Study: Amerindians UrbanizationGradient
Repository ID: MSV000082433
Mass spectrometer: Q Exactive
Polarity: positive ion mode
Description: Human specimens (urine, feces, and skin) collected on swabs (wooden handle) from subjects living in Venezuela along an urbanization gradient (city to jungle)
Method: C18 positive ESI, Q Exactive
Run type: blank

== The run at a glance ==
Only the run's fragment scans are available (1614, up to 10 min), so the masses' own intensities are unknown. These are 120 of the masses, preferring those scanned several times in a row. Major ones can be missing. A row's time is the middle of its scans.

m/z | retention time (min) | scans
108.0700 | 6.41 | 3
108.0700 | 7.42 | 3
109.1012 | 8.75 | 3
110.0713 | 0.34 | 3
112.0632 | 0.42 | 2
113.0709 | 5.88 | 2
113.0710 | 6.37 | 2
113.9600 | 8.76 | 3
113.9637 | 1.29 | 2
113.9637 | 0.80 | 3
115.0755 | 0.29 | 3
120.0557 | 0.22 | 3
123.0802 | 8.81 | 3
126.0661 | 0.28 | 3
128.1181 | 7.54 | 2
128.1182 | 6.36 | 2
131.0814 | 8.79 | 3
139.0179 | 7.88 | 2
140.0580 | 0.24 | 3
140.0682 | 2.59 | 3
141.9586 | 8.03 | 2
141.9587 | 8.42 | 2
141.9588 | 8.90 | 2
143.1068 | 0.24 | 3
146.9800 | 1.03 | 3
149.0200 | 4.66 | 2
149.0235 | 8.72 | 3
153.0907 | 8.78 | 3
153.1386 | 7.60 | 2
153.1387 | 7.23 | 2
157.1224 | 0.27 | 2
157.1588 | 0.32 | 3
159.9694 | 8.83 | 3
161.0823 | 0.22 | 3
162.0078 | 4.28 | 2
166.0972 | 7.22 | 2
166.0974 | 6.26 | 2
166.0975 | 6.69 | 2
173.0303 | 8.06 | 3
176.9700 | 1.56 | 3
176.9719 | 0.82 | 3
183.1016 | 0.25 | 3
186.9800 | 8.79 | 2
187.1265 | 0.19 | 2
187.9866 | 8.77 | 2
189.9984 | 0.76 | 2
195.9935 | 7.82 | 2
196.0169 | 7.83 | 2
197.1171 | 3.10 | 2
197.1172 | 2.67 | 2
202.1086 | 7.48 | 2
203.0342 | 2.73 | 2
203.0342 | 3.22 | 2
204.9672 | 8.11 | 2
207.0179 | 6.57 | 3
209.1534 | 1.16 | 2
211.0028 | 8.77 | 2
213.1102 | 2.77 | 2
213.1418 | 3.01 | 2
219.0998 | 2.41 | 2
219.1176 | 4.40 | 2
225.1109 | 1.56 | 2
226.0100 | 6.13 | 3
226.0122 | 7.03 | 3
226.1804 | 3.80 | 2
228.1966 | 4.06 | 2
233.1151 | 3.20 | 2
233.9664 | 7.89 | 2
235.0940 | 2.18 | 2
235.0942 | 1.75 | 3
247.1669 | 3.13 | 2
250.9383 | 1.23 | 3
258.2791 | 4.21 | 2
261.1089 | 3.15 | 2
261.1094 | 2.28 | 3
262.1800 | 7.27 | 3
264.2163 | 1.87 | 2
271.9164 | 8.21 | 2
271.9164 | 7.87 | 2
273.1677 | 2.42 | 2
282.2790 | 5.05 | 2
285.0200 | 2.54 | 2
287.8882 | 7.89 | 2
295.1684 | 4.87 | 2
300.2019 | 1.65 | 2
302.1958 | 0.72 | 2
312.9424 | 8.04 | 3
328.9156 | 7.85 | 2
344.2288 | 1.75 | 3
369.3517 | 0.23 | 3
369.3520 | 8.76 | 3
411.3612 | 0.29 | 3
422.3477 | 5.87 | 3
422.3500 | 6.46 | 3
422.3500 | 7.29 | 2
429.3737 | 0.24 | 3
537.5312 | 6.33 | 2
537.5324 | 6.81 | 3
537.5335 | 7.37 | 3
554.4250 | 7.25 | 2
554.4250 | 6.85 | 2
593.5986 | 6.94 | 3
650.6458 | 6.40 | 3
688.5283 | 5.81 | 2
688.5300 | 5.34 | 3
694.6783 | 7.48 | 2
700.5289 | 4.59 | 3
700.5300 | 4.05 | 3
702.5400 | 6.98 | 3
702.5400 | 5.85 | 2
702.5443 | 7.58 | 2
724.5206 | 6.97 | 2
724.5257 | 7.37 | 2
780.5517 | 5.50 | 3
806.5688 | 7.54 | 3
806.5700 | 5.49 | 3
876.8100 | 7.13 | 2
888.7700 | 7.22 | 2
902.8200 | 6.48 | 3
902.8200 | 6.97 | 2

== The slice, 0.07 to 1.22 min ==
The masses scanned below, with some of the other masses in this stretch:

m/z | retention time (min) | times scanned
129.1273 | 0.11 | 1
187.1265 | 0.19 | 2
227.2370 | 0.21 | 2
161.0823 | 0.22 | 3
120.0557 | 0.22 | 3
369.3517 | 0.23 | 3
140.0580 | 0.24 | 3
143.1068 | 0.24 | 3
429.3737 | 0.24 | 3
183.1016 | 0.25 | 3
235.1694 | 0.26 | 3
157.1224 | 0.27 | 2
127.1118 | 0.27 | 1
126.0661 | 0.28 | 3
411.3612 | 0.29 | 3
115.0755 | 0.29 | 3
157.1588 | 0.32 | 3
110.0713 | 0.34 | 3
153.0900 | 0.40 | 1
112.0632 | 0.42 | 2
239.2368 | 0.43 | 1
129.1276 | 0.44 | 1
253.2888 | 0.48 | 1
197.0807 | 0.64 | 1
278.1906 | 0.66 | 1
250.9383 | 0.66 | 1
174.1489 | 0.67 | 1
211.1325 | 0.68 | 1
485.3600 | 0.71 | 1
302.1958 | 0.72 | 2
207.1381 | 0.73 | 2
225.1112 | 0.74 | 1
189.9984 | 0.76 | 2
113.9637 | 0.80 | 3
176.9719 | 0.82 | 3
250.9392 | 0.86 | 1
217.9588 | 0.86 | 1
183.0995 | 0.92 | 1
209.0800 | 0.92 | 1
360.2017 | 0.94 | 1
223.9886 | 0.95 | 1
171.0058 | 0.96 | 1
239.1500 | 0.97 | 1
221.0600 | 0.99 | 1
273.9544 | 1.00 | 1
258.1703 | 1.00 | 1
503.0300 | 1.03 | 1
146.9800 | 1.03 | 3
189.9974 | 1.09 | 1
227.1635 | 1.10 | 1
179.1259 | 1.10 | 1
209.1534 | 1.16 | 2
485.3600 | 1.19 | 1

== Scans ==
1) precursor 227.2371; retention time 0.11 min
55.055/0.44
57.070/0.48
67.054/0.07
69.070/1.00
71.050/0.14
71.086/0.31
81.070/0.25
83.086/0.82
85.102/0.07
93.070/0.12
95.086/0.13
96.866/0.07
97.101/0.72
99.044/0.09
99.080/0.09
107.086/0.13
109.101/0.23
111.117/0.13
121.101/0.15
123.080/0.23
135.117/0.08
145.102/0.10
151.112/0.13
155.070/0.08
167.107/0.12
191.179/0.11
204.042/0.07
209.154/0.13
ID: C15H31O+; most likely C15H30O as [M+H]+. No structure assigned.
Annotated peaks:
  55.055 C4H7+ loss of C11H24O
  57.070 C4H9+ loss of C11H22O
  67.054 C5H7+
  69.070 C5H9+ loss of C10H22O
  71.050 C4H7O+ loss of C11H24
  71.086 C5H11+ loss of C10H20O
  81.070 C6H9+
  83.086 C6H11+ loss of C9H20O
  85.102 C6H13+ loss of C9H18O
  95.086 C7H11+
  97.101 C7H13+ loss of C8H18O
  99.080 C6H11O+ loss of C9H20
  109.101 C8H13+
  111.117 C8H15+ loss of C7H16O

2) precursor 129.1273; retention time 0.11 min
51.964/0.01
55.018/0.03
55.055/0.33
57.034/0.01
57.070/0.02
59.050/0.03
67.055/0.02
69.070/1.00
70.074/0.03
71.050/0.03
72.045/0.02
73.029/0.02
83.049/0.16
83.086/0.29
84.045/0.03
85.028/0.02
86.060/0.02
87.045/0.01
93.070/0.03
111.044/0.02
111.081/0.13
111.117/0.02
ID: C8H17O+; most likely C8H16O as [M+H]+. No structure assigned.
Annotated peaks:
  55.055 C4H7+ loss of C4H10O
  69.070 C5H9+ loss of C3H8O
  83.086 C6H11+ loss of C2H6O
Structure candidates for C8H16O [M+H]+, most likely first:
  1-Octen-3-ol, C=CC(O)CCCCC (0.11)
  3,4-dimethylhexanal, CCC(C)C(C)CC=O (0.03)
  other (0.86)

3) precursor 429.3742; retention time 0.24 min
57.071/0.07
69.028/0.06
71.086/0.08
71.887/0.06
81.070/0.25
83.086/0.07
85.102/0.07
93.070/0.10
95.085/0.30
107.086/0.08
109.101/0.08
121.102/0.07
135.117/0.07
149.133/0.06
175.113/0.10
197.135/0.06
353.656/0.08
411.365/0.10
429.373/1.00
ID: Best ion formula, uncertain: C29H49O2+.
Annotated peaks:
  57.071 C4H9+
  71.086 C5H11+
  81.070 C6H9+
  83.086 C6H11+
  85.102 C6H13+
  93.070 C7H9+
  95.085 C7H11+
  107.086 C8H11+
  109.101 C8H13+
  121.102 C9H13+
  135.117 C10H15+
  149.133 C11H17+
  175.113 C12H15O+
  429.373 C29H49O2+ (precursor)

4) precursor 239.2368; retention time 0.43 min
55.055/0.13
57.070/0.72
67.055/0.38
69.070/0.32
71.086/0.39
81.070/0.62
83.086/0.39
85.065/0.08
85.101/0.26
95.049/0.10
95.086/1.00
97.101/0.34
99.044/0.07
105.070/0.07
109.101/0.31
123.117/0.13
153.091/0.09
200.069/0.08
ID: The ion is C16H31O+. Likely class: Fatty Acyls.
Annotated peaks:
  55.055 C4H7+ loss of C12H24O
  57.070 C4H9+ loss of C12H22O
  67.055 C5H7+ loss of C11H24O
  69.070 C5H9+ loss of C11H22O
  71.086 C5H11+ loss of C11H20O
  81.070 C6H9+ loss of C10H22O
  83.086 C6H11+ loss of C10H20O
  85.065 C5H9O+ loss of C11H22
  85.101 C6H13+ loss of C10H18O
  95.086 C7H11+ loss of C9H20O
  97.101 C7H13+ loss of C9H18O
  109.101 C8H13+ loss of C8H18O
  123.117 C9H15+ loss of C7H16O

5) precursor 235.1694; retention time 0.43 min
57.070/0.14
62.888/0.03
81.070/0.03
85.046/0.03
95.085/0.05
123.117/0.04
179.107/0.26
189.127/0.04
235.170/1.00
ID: The ion is C15H23O2+.
Annotated peaks:
  57.070 C4H9+ loss of C11H14O2
  81.070 C6H9+ loss of C9H14O2
  95.085 C7H11+ loss of C8H12O2
  123.117 C9H15+ loss of C6H8O2
  179.107 C11H15O2+ loss of C4H8
  189.127 C13H17O+ loss of C2H6O
  235.170 C15H23O2+ (precursor)

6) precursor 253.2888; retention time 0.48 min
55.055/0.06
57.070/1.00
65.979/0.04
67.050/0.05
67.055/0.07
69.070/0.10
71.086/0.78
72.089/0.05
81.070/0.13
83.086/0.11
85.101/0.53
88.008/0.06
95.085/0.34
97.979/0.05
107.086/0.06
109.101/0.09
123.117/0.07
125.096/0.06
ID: The ion is C18H37+.
Annotated peaks:
  55.055 C4H7+ loss of C14H30
  57.070 C4H9+ loss of C14H28
  69.070 C5H9+ loss of C13H28
  71.086 C5H11+ loss of C13H26
  83.086 C6H11+ loss of C12H26
  85.101 C6H13+ loss of C12H24

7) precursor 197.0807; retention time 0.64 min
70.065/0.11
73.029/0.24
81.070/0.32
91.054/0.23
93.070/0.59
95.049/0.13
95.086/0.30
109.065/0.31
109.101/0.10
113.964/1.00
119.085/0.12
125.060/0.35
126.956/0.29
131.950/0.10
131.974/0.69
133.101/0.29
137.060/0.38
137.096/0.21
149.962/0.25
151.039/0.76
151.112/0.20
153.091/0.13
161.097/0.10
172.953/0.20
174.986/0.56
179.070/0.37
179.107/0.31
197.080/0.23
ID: Losses from the precursor: H2O to 179.070, CO2 to 153.091, C2H6O to 151.039, C2H4O2 to 137.060. Small ions: 119.085 C9H11+, 109.101 C8H13+, 109.065 C7H9O+, 95.086 C7H11+, 95.049 C6H7O+, 93.070 C7H9+, 91.054 C7H7+, 81.070 C6H9+, 73.029 C3H5O2+. Possible markers: 91.054 (benzyl or tropylium).

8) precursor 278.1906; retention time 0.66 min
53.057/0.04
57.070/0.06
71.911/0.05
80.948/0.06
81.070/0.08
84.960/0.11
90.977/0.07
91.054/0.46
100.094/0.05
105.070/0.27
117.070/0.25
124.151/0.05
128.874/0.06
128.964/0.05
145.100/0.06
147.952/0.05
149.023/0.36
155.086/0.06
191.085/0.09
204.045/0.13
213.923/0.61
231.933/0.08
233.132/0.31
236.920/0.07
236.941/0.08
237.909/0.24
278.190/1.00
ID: The ion is C20H24N+.

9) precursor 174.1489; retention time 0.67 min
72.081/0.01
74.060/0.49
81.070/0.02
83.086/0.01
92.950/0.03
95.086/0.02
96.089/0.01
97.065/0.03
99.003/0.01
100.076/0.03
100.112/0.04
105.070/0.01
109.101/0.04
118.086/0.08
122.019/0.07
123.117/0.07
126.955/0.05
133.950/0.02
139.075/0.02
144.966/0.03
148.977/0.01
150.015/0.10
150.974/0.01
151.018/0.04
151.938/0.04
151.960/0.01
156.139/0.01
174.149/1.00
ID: Tentatively CC1(C)CC(O)CC(C)(C)N1O or a related isomer (C9H19NO2, [M+H]+).
Annotated peaks:
  74.060 C3H8NO+ loss of C6H12O
  97.065 C6H9O+
  100.076 C5H10NO+ loss of C4H10O
  100.112 C6H14N+ loss of C3H6O2
  109.101 C8H13+
  118.086 C5H12NO2+ loss of C4H8
  174.149 C9H20NO2+ (precursor)
Structure candidates for C9H19NO2 [M+H]+, most likely first:
  CC1(C)CC(O)CC(C)(C)N1O (0.37)
  other (0.63)

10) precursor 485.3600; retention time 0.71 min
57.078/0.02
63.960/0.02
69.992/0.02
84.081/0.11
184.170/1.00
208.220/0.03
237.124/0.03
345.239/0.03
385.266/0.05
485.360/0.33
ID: Best ion formula, uncertain: C26H49N2O6+.
Annotated peaks:
  84.081 C5H10N+
  184.170 C11H22NO+
  485.360 C26H49N2O6+ (precursor)
Structure candidates for C26H48N2O6 [M+H]+, most likely first:
  CC1(C)CC(O)CC(C)(C)N1CCOC(=O)CCC(=O)OCCN1C(C)(C)CC(O)CC1(C)C (in silico) (0.16)
  other (0.84)

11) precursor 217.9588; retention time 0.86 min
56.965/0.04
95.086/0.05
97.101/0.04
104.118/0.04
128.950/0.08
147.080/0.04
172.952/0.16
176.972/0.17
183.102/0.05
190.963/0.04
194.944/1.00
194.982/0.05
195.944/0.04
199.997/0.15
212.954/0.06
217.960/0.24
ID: Reads as inorganic or metal-containing ion.

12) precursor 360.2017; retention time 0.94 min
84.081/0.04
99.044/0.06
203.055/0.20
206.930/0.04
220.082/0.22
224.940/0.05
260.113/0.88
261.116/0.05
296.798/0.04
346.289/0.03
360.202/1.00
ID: C17H30NO7+; most likely C17H29NO7 as [M+H]+. No structure assigned. This scan alone may not settle the call.
Annotated peaks:
  84.081 C5H10N+
  99.044 C5H7O2+
  203.055 C8H11O6+ loss of C9H19NO
  220.082 C8H14NO6+ loss of C9H16O
  260.113 C11H18NO6+ loss of C6H12O
  360.202 C17H30NO7+ (precursor)

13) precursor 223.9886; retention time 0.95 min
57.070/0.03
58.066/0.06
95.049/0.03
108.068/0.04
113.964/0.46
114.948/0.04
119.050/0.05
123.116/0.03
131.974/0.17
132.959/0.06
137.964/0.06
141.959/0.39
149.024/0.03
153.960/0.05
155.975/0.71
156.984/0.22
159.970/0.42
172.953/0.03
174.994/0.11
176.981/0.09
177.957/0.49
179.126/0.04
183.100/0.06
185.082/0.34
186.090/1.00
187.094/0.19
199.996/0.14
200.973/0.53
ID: Reads as inorganic or metal-containing ion.

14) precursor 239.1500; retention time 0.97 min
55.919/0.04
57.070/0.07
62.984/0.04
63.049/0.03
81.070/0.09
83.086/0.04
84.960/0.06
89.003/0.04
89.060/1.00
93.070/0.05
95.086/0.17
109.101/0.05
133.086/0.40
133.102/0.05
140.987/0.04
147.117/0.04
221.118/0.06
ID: [M+H]+ of C10H22O6, probably pentaethylene glycol, OCCOCCOCCOCCOCCO. Likely class: Organooxygen compounds.
Annotated peaks:
  57.070 C4H9+ loss of C6H14O6
  81.070 C6H9+
  83.086 C6H11+
  89.060 C4H9O2+ loss of C6H14O4
  93.070 C7H9+
  95.086 C7H11+
  109.101 C8H13+
  133.086 C6H13O3+ loss of C4H10O3
Structure candidates for C10H22O6 [M+H]+, most likely first:
  pentaethylene glycol, OCCOCCOCCOCCOCCO (0.86)
  other (0.14)

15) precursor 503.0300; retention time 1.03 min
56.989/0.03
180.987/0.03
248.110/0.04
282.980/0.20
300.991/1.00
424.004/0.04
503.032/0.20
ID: [M+Na]+ of C18H16N4O8S2; best candidate, uncertain: lissamine fast red (acid form), CC(=O)Nc1ccc(N=Nc2c(N)ccc3cc(S(=O)(=O)O)cc(O)c23)c(S(=O)(=O)O)c1.
Annotated peaks:
  424.004 C17H11N3NaO5S2+ loss of CH5NO3
  503.032 C18H16N4NaO8S2+ (precursor)
Structure candidates for C18H16N4O8S2 [M+Na]+, most likely first:
  lissamine fast red (acid form), CC(=O)Nc1ccc(N=Nc2c(N)ccc3cc(S(=O)(=O)O)cc(O)c23)c(S(=O)(=O)O)c1 (0.65)
  other (0.35)

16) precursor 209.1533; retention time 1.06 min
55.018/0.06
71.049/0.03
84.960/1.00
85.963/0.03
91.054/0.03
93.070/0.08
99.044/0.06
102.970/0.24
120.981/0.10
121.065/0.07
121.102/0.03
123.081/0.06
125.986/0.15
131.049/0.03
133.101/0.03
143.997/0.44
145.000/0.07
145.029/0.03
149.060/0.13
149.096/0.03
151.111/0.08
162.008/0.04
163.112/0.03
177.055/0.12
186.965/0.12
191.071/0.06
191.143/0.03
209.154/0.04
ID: Best ion formula, uncertain: C13H21O2+. This scan alone may not settle the call. Much of the strong signal is not assigned to this ion.

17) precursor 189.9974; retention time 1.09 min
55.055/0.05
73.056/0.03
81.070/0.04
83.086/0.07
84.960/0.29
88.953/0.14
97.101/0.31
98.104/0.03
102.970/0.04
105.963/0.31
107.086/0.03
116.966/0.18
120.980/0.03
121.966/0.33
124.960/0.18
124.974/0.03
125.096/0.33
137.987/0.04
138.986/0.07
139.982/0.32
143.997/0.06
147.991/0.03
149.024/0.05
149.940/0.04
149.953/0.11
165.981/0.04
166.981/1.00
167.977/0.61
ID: Reads as inorganic or metal-containing ion.

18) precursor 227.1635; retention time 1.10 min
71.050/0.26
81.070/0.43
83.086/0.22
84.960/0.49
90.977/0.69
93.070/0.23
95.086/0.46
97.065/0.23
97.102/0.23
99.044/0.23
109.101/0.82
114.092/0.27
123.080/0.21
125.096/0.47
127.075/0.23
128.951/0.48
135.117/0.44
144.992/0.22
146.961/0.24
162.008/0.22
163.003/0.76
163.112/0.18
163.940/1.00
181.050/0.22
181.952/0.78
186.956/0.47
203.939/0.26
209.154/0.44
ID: C13H23O3+; most likely C13H22O3 as [M+H]+. No structure assigned. This scan alone may not settle the call.
Annotated peaks:
  71.050 C4H7O+ loss of C9H16O2
  81.070 C6H9+ loss of C7H14O3
  83.086 C6H11+ loss of C7H12O3
  93.070 C7H9+ loss of C6H14O3
  95.086 C7H11+ loss of C6H12O3
  97.065 C6H9O+ loss of C7H14O2
  97.102 C7H13+ loss of C6H10O3
  99.044 C5H7O2+ loss of C8H16O
  109.101 C8H13+ loss of C5H10O3
  123.080 C8H11O+ loss of C5H12O2
  125.096 C8H13O+ loss of C5H10O2
  127.075 C7H11O2+ loss of C6H12O
  135.117 C10H15+ loss of C3H8O3
  163.112 C11H15O+
  209.154 C13H21O2+ loss of H2O

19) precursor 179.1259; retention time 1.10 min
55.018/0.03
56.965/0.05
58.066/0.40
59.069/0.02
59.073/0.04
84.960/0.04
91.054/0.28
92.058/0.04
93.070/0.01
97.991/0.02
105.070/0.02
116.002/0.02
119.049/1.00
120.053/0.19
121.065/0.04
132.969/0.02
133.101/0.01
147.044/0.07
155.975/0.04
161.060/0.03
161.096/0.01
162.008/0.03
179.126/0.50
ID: The ion is C11H16NO+. What was isolated is the M+1 isotope of that ion.

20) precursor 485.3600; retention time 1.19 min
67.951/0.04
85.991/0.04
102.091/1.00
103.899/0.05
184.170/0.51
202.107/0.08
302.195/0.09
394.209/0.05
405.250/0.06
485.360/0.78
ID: C26H49N2O6+; most likely C26H48N2O6 as [M+H]+. No structure assigned.
Annotated peaks:
  102.091 C5H12NO+
  184.170 C11H22NO+
  202.107 C9H16NO4+
  485.360 C26H49N2O6+ (precursor)
Structure candidates for C26H48N2O6 [M+H]+, most likely first:
  CC1(C)CC(OC(=O)CCC(=O)OC2CC(C)(C)N(CCO)C(C)(C)C2)CC(C)(C)N1CCO (0.49)
  CCON1C(C)(C)CC(OC(=O)CCC(=O)OC2CC(C)(C)N(OCC)C(C)(C)C2)CC1(C)C (0.05)
  other (0.46)

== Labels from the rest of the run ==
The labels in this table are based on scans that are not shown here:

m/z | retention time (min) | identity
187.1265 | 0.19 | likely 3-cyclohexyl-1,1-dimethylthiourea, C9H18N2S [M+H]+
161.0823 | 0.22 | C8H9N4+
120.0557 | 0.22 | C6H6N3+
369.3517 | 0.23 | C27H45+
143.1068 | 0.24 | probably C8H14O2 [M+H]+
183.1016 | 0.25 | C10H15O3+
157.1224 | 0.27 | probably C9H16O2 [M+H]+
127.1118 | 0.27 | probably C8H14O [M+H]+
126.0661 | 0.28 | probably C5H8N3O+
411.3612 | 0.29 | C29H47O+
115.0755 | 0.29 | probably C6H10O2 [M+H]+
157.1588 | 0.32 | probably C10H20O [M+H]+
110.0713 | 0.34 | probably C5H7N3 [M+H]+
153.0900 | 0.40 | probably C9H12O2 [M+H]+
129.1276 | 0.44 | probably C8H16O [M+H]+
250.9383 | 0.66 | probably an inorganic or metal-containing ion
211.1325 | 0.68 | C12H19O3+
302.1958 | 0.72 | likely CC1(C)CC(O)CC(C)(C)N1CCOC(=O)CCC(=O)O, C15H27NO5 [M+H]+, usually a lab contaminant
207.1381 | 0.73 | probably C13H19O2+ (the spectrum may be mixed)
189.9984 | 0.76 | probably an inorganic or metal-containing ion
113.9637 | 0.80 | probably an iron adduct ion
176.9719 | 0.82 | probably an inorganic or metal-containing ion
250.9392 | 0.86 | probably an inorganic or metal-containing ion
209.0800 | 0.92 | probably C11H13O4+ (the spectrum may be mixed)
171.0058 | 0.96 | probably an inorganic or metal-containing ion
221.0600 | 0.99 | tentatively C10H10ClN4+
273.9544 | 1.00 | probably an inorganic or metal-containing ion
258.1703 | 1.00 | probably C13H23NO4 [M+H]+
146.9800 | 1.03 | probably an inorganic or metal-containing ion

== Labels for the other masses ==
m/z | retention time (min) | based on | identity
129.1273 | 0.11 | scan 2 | probably C8H16O [M+H]+
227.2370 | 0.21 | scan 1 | probably C15H30O [M+H]+
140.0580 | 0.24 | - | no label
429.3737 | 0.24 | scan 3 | tentatively C29H49O2+
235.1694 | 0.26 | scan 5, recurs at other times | C15H23O2+ (perhaps background, or a peak's tail)
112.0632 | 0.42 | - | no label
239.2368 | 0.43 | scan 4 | C16H31O+
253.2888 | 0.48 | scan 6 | C18H37+
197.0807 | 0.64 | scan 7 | no label
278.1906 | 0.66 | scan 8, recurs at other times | probably C20H24N+ (perhaps background, or a peak's tail)
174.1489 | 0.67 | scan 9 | tentatively CC1(C)CC(O)CC(C)(C)N1O or an isomer, C9H19NO2 [M+H]+
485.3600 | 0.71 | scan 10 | tentatively C26H49N2O6+
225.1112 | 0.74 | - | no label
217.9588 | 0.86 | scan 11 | probably an inorganic or metal-containing ion
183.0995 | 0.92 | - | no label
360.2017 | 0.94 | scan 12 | probably C17H29NO7 [M+H]+
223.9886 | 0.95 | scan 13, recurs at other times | probably an inorganic or metal-containing ion (perhaps background, or a peak's tail)
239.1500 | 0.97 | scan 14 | likely pentaethylene glycol, C10H22O6 [M+H]+, usually a lab contaminant
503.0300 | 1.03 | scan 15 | tentatively lissamine fast red (acid form), C18H16N4O8S2 [M+Na]+
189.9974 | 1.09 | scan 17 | probably an inorganic or metal-containing ion
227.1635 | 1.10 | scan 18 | probably C13H22O3 [M+H]+
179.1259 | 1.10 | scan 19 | perhaps an isotope peak of C11H16NO+
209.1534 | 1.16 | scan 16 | tentatively C13H21O2+ (the spectrum may be mixed)
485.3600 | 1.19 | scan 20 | probably C26H48N2O6 [M+H]+